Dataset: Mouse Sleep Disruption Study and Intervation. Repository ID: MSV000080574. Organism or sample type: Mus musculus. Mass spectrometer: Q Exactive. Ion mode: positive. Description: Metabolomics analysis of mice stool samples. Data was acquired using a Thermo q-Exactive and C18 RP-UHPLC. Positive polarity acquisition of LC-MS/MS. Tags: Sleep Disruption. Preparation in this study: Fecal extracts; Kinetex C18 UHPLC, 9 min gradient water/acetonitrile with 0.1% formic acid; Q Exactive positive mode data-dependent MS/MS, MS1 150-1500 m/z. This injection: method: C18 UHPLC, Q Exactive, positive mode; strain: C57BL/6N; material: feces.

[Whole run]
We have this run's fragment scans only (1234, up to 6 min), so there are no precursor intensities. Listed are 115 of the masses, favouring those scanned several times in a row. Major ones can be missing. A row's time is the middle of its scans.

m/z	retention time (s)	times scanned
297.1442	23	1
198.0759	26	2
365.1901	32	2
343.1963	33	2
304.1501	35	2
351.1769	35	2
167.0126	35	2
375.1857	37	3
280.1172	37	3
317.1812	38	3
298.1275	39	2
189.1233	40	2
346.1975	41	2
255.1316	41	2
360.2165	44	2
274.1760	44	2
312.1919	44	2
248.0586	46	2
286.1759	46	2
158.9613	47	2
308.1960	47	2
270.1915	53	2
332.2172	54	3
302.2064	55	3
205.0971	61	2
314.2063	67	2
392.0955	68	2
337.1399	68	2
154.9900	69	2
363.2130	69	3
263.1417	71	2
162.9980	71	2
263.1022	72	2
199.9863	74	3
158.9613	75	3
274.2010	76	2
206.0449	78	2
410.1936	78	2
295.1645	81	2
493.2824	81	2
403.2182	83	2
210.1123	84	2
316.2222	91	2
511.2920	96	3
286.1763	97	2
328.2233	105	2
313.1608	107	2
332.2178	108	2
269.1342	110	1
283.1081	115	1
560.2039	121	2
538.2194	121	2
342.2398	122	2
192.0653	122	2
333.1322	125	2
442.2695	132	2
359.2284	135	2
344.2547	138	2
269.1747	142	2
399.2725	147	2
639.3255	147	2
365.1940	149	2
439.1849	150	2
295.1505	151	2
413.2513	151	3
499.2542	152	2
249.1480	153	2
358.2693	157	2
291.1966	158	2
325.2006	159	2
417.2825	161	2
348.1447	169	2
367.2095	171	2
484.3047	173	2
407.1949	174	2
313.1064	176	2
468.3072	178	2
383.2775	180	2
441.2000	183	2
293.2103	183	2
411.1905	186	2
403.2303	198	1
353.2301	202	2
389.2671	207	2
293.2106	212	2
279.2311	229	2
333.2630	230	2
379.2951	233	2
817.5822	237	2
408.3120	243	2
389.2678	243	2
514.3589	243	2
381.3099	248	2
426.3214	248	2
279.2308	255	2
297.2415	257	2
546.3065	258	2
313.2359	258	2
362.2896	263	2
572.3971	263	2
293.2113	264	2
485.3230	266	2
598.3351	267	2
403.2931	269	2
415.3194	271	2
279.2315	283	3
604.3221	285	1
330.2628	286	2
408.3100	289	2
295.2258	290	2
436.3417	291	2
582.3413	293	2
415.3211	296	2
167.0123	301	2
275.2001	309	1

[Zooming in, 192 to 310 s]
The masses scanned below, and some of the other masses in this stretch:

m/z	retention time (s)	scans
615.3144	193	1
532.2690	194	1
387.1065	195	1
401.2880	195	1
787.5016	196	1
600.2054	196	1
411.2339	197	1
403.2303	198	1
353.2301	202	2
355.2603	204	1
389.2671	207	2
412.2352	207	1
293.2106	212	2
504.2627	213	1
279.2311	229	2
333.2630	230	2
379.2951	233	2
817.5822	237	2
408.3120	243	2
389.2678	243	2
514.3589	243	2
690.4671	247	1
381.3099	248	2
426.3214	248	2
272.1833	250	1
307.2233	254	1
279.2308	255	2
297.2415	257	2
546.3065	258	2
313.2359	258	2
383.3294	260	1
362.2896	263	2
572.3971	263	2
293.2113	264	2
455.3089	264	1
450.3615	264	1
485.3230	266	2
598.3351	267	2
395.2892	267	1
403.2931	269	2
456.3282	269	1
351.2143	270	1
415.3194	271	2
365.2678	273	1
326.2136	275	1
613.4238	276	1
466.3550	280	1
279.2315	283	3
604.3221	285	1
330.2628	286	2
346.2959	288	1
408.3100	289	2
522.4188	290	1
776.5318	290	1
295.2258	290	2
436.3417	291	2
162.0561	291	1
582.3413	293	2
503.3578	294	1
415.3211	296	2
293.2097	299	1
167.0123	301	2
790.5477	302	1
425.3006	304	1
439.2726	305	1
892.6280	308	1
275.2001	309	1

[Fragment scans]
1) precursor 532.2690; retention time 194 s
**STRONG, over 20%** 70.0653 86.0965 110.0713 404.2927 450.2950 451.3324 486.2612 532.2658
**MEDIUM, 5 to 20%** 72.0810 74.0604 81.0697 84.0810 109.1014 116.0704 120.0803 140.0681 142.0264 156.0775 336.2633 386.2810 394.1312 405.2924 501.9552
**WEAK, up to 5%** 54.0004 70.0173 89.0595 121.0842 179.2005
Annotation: Small ions: 120.0803 C8H10N+, 116.0704 C5H10NO2+, 109.1014 C8H13+, 89.0595 C4H9O2+, 86.0965 C5H12N+, 84.0810 C5H10N+, 81.0697 C6H9+, 74.0604 C3H8NO+, 72.0810 C4H10N+, 70.0653 C4H8N+.

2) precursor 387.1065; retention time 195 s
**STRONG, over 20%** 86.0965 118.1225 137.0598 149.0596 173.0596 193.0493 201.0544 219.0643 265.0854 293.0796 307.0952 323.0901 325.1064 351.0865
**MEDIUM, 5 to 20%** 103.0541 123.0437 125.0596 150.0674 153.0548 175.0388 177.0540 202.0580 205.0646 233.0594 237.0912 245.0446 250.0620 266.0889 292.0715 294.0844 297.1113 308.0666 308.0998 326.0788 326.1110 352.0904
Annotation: Neutral losses: 2 H2O to 351.0865, CH2O2 + H2O to 323.0901. Small ions: 153.0548 C8H9O3+, 118.1225 C6H16NO+, 103.0541 C8H7+, 86.0965 C5H12N+.

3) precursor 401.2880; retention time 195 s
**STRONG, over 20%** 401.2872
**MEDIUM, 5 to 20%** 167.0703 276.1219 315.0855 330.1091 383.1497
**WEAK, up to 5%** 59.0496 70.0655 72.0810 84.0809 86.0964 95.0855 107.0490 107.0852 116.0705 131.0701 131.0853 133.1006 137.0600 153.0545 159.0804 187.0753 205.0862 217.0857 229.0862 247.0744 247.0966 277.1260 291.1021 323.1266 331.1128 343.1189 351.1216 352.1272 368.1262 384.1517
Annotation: Small ions: 133.1006 C10H13+, 131.0853 C10H11+, 116.0705 C5H10NO2+, 107.0852 C8H11+, 95.0855 C7H11+, 86.0964 C5H12N+, 84.0809 C5H10N+, 72.0810 C4H10N+, 70.0655 C4H8N+, 59.0496 C3H7O+.

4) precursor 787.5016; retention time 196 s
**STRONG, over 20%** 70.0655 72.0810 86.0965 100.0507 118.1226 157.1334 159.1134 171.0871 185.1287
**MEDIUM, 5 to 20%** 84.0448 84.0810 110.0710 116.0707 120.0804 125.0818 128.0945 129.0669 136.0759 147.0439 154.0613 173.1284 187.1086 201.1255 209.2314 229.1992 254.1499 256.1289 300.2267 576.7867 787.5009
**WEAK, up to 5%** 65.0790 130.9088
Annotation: Small ions: 171.0871 C6H11N4O2+, 136.0759 C8H10NO+, 125.0818 C5H9N4+, 120.0804 C8H10N+, 118.1226 C6H16NO+, 116.0707 C5H10NO2+, 110.0710 C5H8N3+, 86.0965 C5H12N+, 84.0810 C5H10N+, 84.0448 C4H6NO+, 72.0810 C4H10N+, 70.0655 C4H8N+.

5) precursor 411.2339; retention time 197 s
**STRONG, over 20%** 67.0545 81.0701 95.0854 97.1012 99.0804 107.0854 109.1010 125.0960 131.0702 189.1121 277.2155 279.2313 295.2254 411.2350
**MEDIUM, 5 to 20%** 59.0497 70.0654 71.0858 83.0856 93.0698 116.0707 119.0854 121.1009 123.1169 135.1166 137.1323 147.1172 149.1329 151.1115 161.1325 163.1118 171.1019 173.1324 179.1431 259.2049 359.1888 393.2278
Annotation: Small ions: 173.1324 C13H17+, 171.1019 C9H15O3+, 163.1118 C11H15O+, 161.1325 C12H17+, 149.1329 C11H17+, 147.1172 C11H15+, 137.1323 C10H17+, 135.1166 C10H15+, 123.1169 C9H15+, 121.1009 C9H13+, 119.0854 C9H11+, 116.0707 C5H10NO2+, 109.1010 C8H13+, 107.0854 C8H11+, 97.1012 C7H13+, 95.0854 C7H11+, 93.0698 C7H9+, 83.0856 C6H11+, 81.0701 C6H9+, 71.0858 C5H11+, 70.0654 C4H8N+, 67.0545 C5H7+, 59.0497 C3H7O+.

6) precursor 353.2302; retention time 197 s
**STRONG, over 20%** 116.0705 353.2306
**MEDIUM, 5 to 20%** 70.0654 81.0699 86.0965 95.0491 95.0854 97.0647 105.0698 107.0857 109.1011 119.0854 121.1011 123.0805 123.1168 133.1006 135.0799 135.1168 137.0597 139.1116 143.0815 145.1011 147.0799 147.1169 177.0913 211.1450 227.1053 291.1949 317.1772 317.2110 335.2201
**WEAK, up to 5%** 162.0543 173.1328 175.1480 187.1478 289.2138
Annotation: Neutral losses: H2O to 335.2201, CH2O2 + H2O to 289.2138. Small ions: 173.1328 C13H17+, 147.1169 C11H15+, 145.1011 C11H13+, 143.0815 C6H11N2O2+, 135.1168 C10H15+, 133.1006 C10H13+, 123.1168 C9H15+, 123.0805 C8H11O+, 121.1011 C9H13+, 119.0854 C9H11+, 116.0705 C5H10NO2+, 109.1011 C8H13+, 107.0857 C8H11+, 105.0698 C8H9+, 95.0854 C7H11+, 86.0965 C5H12N+, 81.0699 C6H9+, 70.0654 C4H8N+.

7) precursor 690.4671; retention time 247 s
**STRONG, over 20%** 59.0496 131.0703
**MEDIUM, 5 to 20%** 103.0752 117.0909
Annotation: Small ions: 131.0703 C6H11O3+, 59.0496 C3H7O+.

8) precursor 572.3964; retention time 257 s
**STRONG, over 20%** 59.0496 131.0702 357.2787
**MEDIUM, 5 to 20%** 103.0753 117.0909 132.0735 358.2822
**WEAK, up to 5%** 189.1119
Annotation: Best ion formula, uncertain: C27H58NO11+. This scan alone may not settle the call.
Peak assignments: 189.1119 C9H17O4+ | 131.0702 C6H11O3+ | 117.0909 C6H13O2+ | 103.0753 C5H11O2+ | 59.0496 C3H7O+
Candidates for C27H54O11 [M+NH4]+, with the chance of each: CC(O)COC(C)COC(C)COC(C)COC(C)COC(C)COC(C)COC(C)COC(C)C(=O)O (in silico), p=0.06 | CC(O)COC(C)COC(C)COC(C)C(=O)OC(C)COC(C)COC(C)COC(C)COC(C)CO, p=0.05 | CC(O)COC(C)COC(C)COC(C)COC(C)COC(C)COC(C)COC(C)COCCC(=O)O, p=0.05 | not listed, p=0.84

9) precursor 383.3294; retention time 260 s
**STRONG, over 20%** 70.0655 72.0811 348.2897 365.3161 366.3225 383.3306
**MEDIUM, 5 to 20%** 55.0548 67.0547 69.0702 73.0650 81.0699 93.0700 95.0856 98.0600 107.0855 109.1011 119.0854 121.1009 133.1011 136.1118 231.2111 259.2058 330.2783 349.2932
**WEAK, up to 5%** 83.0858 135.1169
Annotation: Small ions: 136.1118 C9H14N+, 133.1011 C10H13+, 121.1009 C9H13+, 119.0854 C9H11+, 109.1011 C8H13+, 107.0855 C8H11+, 95.0856 C7H11+, 93.0700 C7H9+, 81.0699 C6H9+, 73.0650 C4H9O+, 72.0811 C4H10N+, 70.0655 C4H8N+, 69.0702 C5H9+, 67.0547 C5H7+, 55.0548 C4H7+.

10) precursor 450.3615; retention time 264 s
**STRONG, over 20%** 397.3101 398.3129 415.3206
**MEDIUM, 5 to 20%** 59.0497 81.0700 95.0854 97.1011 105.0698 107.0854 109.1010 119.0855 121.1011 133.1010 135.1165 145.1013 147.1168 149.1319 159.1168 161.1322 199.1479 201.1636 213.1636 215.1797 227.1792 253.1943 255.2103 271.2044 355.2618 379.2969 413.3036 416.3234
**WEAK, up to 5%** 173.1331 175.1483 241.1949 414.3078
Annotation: Small ions: 161.1322 C12H17+, 159.1168 C12H15+, 149.1319 C11H17+, 147.1168 C11H15+, 145.1013 C11H13+, 135.1165 C10H15+, 133.1010 C10H13+, 121.1011 C9H13+, 119.0855 C9H11+, 109.1010 C8H13+, 107.0854 C8H11+, 105.0698 C8H9+, 97.1011 C7H13+, 95.0854 C7H11+, 81.0700 C6H9+, 59.0497 C3H7O+.

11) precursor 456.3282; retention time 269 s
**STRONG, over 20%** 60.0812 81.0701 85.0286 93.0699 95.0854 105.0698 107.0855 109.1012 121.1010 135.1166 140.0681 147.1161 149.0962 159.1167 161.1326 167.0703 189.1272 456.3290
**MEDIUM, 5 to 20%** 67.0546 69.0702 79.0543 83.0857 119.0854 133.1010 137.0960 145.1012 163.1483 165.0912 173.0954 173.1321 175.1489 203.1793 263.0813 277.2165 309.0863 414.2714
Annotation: Small ions: 173.1321 C13H17+, 163.1483 C12H19+, 161.1326 C12H17+, 159.1167 C12H15+, 149.0962 C10H13O+, 147.1161 C11H15+, 145.1012 C11H13+, 135.1166 C10H15+, 133.1010 C10H13+, 121.1010 C9H13+, 119.0854 C9H11+, 109.1012 C8H13+, 107.0855 C8H11+, 105.0698 C8H9+, 95.0854 C7H11+, 93.0699 C7H9+, 85.0286 C4H5O2+, 83.0857 C6H11+, 81.0701 C6H9+, 79.0543 C6H7+, 69.0702 C5H9+, 67.0546 C5H7+, 60.0812 C3H10N+.

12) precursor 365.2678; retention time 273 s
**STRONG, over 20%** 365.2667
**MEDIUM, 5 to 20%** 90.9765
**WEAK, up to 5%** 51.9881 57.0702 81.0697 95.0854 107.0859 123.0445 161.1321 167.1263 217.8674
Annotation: Best ion formula, uncertain: C22H37O4+.
Peak assignments: 365.2667 precursor | 161.1321 C12H17+ | 123.0445 C7H7O2+ | 107.0859 C8H11+ | 95.0854 C7H11+ | 81.0697 C6H9+ | 57.0702 C4H9+
Candidates for C22H36O4 [M+H]+, with the chance of each: CCC(C)C(=O)OC1CC2CC1C(C1(O)CCCC1)C2C1(O)CCCC1, p=0.11 | 2-hydroxy-5-methoxy-3-pentadecyl[1,4]benzoquinone, CCCCCCCCCCCCCCCC1=C(O)C(=O)C=C(OC)C1=O, p=0.05 | not listed, p=0.84

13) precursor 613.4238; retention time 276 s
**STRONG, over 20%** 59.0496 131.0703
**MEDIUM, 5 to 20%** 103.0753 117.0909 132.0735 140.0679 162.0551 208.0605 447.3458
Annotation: Small ions: 131.0703 C6H11O3+, 103.0753 C5H11O2+, 59.0496 C3H7O+.

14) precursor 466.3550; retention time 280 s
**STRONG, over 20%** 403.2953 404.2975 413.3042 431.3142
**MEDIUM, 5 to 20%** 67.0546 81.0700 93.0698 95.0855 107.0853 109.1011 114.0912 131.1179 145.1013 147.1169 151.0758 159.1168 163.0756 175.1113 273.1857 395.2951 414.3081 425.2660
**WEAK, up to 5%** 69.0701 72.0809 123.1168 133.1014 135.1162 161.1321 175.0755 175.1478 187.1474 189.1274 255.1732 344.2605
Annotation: Best ion formula, uncertain: C27H48NO5+. This scan alone may not settle the call. Much of the strong signal is not assigned to this ion.

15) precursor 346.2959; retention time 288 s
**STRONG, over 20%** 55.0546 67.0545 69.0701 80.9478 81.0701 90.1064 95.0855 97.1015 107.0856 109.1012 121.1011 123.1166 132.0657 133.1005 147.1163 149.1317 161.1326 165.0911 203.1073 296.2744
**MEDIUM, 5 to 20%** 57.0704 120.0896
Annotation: Ion formula C19H40NO4+; adduct and structure open. This scan alone may not settle the call.
Peak assignments: 165.0911 C10H13O2+ | 161.1326 C12H17+ | 149.1317 C11H17+ | 147.1163 C11H15+ | 133.1005 C10H13+ | 123.1166 C9H15+ | 121.1011 C9H13+ | 109.1012 C8H13+ | 107.0856 C8H11+ | 97.1015 C7H13+ | 95.0855 C7H11+ | 81.0701 C6H9+ | 69.0701 C5H9+ | 67.0545 C5H7+ | 57.0704 C4H9+ | 55.0546 C4H7+

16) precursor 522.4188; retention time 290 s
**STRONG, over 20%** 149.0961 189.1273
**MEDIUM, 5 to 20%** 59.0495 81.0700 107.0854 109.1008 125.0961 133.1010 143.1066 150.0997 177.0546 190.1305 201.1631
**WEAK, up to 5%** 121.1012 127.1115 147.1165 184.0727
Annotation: Small ions: 149.0961 C10H13O+, 143.1066 C8H15O2+, 133.1010 C10H13+, 125.0961 C8H13O+, 109.1008 C8H13+, 107.0854 C8H11+, 81.0700 C6H9+, 59.0495 C3H7O+.

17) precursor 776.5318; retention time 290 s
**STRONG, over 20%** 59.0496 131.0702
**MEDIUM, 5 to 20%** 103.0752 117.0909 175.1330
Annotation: Small ions: 131.0702 C6H11O3+, 59.0496 C3H7O+.

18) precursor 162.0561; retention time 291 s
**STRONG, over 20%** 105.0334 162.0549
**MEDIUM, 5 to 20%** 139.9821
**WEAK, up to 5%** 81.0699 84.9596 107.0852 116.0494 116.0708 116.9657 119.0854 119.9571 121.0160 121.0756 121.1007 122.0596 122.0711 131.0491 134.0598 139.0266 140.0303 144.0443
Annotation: Small ions: 116.0494 C8H6N+.

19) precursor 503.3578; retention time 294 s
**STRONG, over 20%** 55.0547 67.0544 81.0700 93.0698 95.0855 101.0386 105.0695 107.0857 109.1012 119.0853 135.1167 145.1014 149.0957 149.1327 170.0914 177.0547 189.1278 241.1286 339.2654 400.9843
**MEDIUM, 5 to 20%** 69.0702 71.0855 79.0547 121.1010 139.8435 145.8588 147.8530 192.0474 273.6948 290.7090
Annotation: C28H47N4O4+; most likely C28H46N4O4 as [M+H]+. No structure assigned. This scan alone may not settle the call.
Peak assignments: 339.2654 C19H35N2O3+ | 241.1286 C10H17N4O3+ | 189.1278 C13H17O+ | 177.0547 C10H9O3+ | 170.0914 C7H12N3O2+ | 149.1327 C11H17+ | 149.0957 C10H13O+ | 145.1014 C11H13+ | 135.1167 C10H15+ | 121.1010 C9H13+ | 119.0853 C9H11+ | 109.1012 C8H13+ | 107.0857 C8H11+ | 105.0695 C8H9+ | 101.0386 C8H5+ | 95.0855 C7H11+ | 93.0698 C7H9+ | 81.0700 C6H9+ | 79.0547 C6H7+ | 71.0855 C5H11+ | 69.0702 C5H9+ | 67.0544 C5H7+ | 55.0547 C4H7+
Candidates for C28H46N4O4 [M+H]+, with the chance of each: CCCCCC=CCC=CCCCCCCCC(=O)NCCC(=O)NC(Cc1cncn1C)C(=O)O (in silico), p=0.16 | not listed, p=0.84

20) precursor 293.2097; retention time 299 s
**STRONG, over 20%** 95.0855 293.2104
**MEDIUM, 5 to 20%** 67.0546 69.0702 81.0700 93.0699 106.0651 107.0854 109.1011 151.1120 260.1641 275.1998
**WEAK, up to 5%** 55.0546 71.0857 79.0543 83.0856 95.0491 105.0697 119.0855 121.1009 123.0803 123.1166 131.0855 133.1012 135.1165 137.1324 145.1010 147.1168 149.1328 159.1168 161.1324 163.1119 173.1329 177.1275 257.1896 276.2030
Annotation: Best ion formula, uncertain: C18H29O3+.
Peak assignments: 293.2104 precursor | 275.1998 C18H27O2+ (H2O lost) | 257.1896 C18H25O+ (2 H2O lost) | 177.1275 C12H17O+ | 173.1329 C13H17+ | 163.1119 C11H15O+ | 161.1324 C12H17+ | 159.1168 C12H15+ | 151.1120 C10H15O+ | 149.1328 C11H17+ | 147.1168 C11H15+ | 145.1010 C11H13+ | 137.1324 C10H17+ | 135.1165 C10H15+ | 133.1012 C10H13+ | 131.0855 C10H11+ | 123.1166 C9H15+ | 123.0803 C8H11O+ | 121.1009 C9H13+ | 119.0855 C9H11+ | 109.1011 C8H13+ | 107.0854 C8H11+ | 105.0697 C8H9+ | 95.0855 C7H11+ | 95.0491 C6H7O+ | 93.0699 C7H9+ | 83.0856 C6H11+ | 81.0700 C6H9+ | 79.0543 C6H7+ | 71.0857 C5H11+ | 69.0702 C5H9+ | 67.0546 C5H7+ | 55.0546 C4H7+

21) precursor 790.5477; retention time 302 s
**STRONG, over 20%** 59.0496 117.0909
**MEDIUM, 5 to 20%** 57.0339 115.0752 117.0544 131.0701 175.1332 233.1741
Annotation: Small ions: 117.0544 C5H9O3+, 59.0496 C3H7O+, 57.0339 C3H5O+.

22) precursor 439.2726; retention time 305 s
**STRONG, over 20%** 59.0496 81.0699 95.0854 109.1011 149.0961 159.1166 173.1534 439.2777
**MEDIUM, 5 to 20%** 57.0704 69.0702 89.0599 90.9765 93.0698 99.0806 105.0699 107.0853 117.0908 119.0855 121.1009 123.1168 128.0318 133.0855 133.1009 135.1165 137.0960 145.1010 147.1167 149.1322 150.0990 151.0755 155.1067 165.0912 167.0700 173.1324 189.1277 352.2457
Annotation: Formula candidates: C21H43O7S+ 0.69. Top candidate: [M+H]+ of C21H42O7S. Assuming C21H43O7S+: peaks explained: 189.1277 C13H17O+, 173.1534 C10H21O2+, 173.1324 C13H17+, 167.0700 C9H11O3+, 165.0912 C10H13O2+, 159.1166 C12H15+, 155.1067 C9H15O2+, 151.0755 C9H11O2+, 149.1322 C11H17+, 149.0961 C10H13O+, 147.1167 C11H15+, 145.1010 C11H13+, 137.0960 C9H13O+, 135.1165 C10H15+, 133.1009 C10H13+, 133.0855 C6H13O3+, 123.1168 C9H15+, 121.1009 C9H13+, 119.0855 C9H11+, 117.0908 C6H13O2+, 109.1011 C8H13+, 107.0853 C8H11+, 105.0699 C8H9+, 99.0806 C6H11O+, 95.0854 C7H11+, 93.0698 C7H9+, 89.0599 C4H9O2+, 81.0699 C6H9+, 69.0702 C5H9+, 59.0496 C3H7O+, 57.0704 C4H9+.

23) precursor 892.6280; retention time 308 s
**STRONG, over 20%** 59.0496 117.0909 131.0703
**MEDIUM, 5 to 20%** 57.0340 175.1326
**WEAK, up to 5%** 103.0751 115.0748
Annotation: Small ions: 131.0703 C6H11O3+, 59.0496 C3H7O+, 57.0340 C3H5O+.

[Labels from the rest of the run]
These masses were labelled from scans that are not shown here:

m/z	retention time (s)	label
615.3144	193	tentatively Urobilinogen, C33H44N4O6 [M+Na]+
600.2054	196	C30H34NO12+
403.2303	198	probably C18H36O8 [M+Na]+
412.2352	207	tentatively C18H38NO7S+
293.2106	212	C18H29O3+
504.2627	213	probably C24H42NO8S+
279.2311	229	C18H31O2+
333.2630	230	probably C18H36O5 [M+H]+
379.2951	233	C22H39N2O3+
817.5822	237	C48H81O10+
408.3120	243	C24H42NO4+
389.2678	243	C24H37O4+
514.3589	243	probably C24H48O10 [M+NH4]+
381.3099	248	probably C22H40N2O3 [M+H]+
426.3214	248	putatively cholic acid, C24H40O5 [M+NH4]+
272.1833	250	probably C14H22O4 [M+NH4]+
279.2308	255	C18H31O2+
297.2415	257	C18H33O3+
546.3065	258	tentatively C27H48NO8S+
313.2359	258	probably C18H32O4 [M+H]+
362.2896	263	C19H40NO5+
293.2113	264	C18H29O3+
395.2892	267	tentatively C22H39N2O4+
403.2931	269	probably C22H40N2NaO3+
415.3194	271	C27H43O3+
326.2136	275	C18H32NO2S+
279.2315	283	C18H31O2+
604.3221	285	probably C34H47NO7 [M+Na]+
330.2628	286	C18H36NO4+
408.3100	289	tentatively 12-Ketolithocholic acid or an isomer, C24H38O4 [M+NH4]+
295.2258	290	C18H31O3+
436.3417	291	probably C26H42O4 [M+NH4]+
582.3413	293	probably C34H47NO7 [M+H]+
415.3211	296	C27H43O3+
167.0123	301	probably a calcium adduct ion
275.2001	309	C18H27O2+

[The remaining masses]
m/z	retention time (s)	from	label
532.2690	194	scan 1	unlabelled
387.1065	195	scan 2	unlabelled
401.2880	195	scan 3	unlabelled
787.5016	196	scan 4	unlabelled
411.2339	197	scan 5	unlabelled
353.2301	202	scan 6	unlabelled
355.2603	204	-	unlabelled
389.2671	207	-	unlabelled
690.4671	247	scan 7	unlabelled
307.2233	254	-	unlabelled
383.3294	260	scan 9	unlabelled
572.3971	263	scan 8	tentatively C27H58NO11+
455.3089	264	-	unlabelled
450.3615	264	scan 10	unlabelled
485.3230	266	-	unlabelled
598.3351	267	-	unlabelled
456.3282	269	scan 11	unlabelled
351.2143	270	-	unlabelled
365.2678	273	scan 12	tentatively C22H37O4+
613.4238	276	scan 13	unlabelled
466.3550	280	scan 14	tentatively C27H48NO5+ (the spectrum may be mixed)
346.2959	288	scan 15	probably C19H40NO4+
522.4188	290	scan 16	unlabelled
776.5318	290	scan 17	unlabelled
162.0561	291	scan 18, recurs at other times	unlabelled (perhaps background, or a peak's tail)
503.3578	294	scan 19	probably C28H46N4O4 [M+H]+
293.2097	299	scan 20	tentatively C18H29O3+
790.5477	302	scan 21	unlabelled
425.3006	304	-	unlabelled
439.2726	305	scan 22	unlabelled
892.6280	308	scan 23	unlabelled